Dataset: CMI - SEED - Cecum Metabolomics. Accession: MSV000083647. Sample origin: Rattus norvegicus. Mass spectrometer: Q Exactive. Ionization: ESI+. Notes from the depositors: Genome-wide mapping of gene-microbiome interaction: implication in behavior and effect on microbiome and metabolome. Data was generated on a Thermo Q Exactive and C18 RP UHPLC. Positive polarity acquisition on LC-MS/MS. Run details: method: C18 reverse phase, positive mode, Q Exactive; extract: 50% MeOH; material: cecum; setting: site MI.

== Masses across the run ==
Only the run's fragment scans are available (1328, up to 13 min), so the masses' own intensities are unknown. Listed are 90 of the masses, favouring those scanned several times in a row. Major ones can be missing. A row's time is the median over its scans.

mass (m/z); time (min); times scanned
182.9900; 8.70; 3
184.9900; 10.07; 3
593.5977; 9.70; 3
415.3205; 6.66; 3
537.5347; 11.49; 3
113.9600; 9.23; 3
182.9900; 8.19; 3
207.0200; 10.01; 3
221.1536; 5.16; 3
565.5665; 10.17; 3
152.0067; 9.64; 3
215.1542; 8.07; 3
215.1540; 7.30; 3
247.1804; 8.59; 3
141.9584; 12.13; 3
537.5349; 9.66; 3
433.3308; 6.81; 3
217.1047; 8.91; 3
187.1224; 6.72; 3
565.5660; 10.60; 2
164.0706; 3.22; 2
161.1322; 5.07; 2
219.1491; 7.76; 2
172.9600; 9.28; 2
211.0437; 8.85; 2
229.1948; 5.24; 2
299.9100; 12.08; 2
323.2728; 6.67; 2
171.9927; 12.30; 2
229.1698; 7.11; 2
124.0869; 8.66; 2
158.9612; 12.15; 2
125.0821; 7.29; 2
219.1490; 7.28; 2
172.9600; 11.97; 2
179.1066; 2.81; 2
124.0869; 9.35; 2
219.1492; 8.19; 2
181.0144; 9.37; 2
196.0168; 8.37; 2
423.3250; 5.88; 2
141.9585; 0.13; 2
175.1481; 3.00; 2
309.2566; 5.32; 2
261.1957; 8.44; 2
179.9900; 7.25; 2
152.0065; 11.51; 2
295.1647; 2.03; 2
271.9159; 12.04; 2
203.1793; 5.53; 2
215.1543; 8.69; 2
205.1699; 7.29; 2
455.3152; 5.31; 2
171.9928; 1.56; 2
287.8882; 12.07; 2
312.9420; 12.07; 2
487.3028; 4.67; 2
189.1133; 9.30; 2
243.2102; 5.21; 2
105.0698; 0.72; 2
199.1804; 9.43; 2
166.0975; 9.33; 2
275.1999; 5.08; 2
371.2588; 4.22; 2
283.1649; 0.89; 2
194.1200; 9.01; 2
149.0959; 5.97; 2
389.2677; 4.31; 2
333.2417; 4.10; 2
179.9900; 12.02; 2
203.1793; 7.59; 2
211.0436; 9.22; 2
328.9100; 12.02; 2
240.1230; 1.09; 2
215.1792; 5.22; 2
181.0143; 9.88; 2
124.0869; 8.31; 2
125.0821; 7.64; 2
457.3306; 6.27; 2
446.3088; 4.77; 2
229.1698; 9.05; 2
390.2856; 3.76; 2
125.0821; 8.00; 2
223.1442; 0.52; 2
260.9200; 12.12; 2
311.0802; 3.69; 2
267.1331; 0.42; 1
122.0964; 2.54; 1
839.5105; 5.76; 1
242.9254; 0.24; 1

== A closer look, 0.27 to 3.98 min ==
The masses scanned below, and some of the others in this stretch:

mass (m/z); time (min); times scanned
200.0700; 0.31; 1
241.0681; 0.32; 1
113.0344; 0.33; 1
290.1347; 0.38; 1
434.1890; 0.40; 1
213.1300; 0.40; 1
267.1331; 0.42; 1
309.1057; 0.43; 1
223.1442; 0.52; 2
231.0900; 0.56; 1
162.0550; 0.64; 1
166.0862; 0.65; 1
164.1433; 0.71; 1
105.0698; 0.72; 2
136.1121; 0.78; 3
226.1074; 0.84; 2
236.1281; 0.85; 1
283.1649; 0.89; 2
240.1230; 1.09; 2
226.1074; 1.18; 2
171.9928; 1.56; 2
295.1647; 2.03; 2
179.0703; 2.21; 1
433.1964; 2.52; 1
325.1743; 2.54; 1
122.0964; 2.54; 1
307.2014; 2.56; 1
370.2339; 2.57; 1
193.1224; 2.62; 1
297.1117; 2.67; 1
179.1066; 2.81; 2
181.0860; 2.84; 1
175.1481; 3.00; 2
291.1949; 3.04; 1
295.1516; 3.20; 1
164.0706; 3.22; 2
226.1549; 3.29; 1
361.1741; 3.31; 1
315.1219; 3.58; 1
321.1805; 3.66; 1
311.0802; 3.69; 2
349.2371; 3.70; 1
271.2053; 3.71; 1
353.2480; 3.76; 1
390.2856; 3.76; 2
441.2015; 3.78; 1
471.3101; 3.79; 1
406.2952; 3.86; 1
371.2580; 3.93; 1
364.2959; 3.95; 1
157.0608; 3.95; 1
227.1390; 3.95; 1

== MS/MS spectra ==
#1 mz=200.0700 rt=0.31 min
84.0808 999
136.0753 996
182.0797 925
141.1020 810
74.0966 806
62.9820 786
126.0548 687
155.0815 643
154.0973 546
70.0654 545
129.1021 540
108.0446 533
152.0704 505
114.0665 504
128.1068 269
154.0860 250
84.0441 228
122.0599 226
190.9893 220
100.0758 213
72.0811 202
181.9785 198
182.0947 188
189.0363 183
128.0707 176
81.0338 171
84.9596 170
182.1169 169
Low-mass fragments fit 136.0753 C8H10NO+, 126.0548 C6H8NO2+, 108.0446 C6H6NO+, 74.0966 C4H12N+, 70.0654 C4H8N+.

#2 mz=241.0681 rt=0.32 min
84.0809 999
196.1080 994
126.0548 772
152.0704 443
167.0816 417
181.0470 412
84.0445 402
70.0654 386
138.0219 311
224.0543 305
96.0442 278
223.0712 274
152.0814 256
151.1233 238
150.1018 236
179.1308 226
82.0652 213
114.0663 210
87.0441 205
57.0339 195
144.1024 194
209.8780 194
Mass differences fit C2H4O2 to 181.0470. Low-mass fragments fit 167.0816 C8H11N2O2+, 96.0442 C5H6NO+, 84.0445 C4H6NO+, 82.0652 C5H8N+, 70.0654 C4H8N+.

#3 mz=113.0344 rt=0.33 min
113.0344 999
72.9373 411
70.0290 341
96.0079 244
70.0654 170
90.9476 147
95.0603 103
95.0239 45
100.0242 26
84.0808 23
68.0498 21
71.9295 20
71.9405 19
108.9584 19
Mass differences fit NH3 to 96.0079, H2O to 95.0239, HNCO to 70.0290. Likely Uracil, O=c1cc[nH]c(=O)[nH]1 (C4H4N2O2, [M+H]+).

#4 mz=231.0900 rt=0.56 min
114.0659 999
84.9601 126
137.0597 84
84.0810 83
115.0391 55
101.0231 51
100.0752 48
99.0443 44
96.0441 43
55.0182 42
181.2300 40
Low-mass fragments fit 137.0597 C8H9O2+, 114.0659 C4H8N3O+, 84.0810 C5H10N+.

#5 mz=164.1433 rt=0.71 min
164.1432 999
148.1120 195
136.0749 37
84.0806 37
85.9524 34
The ion is C11H18N+.

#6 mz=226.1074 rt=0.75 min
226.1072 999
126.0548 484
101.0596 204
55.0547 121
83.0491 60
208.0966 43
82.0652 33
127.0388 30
Likely formula C11H15NO4 ([M+H]+, ion C11H16NO4+).
Ranked candidates for C11H15NO4 [M+H]+: 5-(3-hydroxy-2-methyl-4-oxo-1-pyridinyl)pentanoic acid, Cc1c(O)c(=O)ccn1CCCCC(=O)O 0.17 | Cc1cc(O)cc(=O)n1CCCCC(=O)O (in silico) 0.06 | none of these 0.77

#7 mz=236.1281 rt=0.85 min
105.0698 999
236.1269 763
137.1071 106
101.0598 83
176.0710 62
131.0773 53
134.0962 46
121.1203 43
The ion is C13H18NO3+.

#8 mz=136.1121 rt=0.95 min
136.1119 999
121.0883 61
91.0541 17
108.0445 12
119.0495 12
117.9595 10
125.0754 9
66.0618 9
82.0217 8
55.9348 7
The ion is C9H14N+.

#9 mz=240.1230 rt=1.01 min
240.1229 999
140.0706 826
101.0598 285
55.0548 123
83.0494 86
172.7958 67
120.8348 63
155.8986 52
The ion is C12H18NO4+.
Ranked candidates for C12H17NO4 [M+H]+: CCc1c(O)c(=O)ccn1CCCCC(=O)O (in silico) 0.17 | none of these 0.83

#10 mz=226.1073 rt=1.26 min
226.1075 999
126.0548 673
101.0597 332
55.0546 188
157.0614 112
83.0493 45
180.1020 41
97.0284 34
Best ion formula, uncertain: C11H16NO4+.
Ranked candidates for C11H15NO4 [M+H]+: 5-(3-hydroxy-2-methyl-4-oxo-1-pyridinyl)pentanoic acid, Cc1c(O)c(=O)ccn1CCCCC(=O)O 0.35 | none of these 0.65

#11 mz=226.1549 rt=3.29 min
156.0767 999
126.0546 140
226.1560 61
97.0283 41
Likely formula C11H19N3O2 ([M+H]+, ion C11H20N3O2+).

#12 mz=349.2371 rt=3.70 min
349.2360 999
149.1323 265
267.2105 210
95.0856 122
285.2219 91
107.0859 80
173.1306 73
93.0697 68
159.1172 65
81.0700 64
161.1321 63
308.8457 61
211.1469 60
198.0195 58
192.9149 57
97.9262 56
The ion is C21H33O4+.
Ranked candidates for C21H32O4 [M+H]+: CC1CC2C3CCC4CC(O)CCC4(C)C3C(=O)CC2(C)C1C(=O)O 0.13 | CC12CCCC1C1CCC3CC(C(=O)O)C(C(=O)O)CC3(C)C1CC2 0.08 | CC12CCC3C(CCC4CC(O)CCC43C)C1C(CC(=O)O)CC2=O 0.05 | none of these 0.74

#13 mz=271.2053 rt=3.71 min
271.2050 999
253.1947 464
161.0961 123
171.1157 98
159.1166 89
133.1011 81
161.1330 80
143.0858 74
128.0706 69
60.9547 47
The ion is C19H27O+. Likely class: Steroids and steroid derivatives.

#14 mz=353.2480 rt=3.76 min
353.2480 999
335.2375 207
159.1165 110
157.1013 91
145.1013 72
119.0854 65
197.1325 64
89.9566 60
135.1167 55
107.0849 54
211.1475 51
Best ion formula, uncertain: C24H33O2+.

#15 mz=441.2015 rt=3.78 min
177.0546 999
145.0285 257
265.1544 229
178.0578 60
Tentative: Diferuloyl putrescine (C24H28N2O6, [M+H]+), c1c(C=CC(=O)NCCCCNC(=O)C=Cc2ccc(O)c(OC)c2)ccc(O)c1OC, or a close isomer. Compound class: Benzenoids > Phenols.

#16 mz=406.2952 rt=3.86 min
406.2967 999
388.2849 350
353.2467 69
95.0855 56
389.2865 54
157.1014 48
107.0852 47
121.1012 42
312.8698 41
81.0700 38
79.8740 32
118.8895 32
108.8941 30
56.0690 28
Likely formula C24H39NO4 ([M+H]+, ion C24H40NO4+).
Ranked candidates for C24H39NO4 [M+H]+: CC(CCC(=O)O)C1CCC2C3NC(=O)CC4CC(O)CCC4(C)C3CCC12C 0.14 | CC(CCC(=O)O)C1CCC2C3C(=NO)CC4CC(O)CCC4(C)C3CCC12C 0.10 | CC(CCC(=O)O)C1CCC2C3CCC4CC(O)CCC4(C)C3CC(=O)NC12C 0.04 | none of these 0.72

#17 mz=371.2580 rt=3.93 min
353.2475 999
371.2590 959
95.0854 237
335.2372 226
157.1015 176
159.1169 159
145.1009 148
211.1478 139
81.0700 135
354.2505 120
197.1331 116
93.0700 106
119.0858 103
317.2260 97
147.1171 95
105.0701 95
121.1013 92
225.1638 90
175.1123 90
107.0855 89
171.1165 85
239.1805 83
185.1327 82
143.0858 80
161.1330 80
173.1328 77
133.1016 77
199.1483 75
The ion is C24H35O3+. Likely class: Steroids and steroid derivatives.

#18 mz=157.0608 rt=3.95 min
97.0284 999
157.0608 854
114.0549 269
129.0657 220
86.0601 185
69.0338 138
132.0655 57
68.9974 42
The ion is C6H9N2O3+. Likely class: Diazines. May be an in-source fragment.

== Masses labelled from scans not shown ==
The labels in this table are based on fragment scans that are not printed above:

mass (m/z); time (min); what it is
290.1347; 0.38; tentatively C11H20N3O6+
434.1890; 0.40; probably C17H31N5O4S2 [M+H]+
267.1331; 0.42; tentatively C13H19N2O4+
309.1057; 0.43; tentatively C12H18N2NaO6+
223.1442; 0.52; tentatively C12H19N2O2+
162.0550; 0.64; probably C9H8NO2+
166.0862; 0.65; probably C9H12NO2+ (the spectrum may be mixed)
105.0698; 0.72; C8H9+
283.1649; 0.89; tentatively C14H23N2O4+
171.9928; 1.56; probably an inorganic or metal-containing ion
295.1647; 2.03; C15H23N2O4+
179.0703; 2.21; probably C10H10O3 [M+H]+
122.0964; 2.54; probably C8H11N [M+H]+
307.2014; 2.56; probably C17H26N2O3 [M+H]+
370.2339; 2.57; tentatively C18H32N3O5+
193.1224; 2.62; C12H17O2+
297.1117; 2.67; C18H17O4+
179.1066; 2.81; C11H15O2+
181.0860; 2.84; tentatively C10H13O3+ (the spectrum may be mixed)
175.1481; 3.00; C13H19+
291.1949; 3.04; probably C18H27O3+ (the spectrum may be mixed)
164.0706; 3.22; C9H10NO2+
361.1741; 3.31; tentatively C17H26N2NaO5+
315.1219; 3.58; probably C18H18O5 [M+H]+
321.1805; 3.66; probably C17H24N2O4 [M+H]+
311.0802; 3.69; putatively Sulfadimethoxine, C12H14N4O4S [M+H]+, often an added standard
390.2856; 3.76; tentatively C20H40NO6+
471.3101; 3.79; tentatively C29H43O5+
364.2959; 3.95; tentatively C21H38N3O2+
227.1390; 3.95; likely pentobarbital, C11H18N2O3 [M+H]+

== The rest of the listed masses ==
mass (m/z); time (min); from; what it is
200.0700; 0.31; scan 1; unknown
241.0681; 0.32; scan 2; unknown
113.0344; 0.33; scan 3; likely Uracil, C4H4N2O2 [M+H]+
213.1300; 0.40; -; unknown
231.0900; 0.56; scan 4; unknown
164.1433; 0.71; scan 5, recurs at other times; C11H18N+ (perhaps background, or a peak's tail)
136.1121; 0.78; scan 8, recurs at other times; C9H14N+ (perhaps background, or a peak's tail)
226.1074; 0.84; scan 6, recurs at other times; probably C11H15NO4 [M+H]+ (perhaps background, or a peak's tail)
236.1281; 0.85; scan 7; C13H18NO3+
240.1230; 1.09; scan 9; C12H18NO4+
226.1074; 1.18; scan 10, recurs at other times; tentatively C11H16NO4+ (perhaps background, or a peak's tail)
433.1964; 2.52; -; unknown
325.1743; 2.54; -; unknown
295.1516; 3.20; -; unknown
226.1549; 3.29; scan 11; probably C11H19N3O2 [M+H]+
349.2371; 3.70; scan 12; C21H33O4+
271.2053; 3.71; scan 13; C19H27O+
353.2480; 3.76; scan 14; tentatively C24H33O2+
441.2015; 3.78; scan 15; tentatively Diferuloyl putrescine or an isomer, C24H28N2O6 [M+H]+
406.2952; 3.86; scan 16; probably C24H39NO4 [M+H]+
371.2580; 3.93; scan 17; C24H35O3+
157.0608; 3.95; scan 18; C6H9N2O3+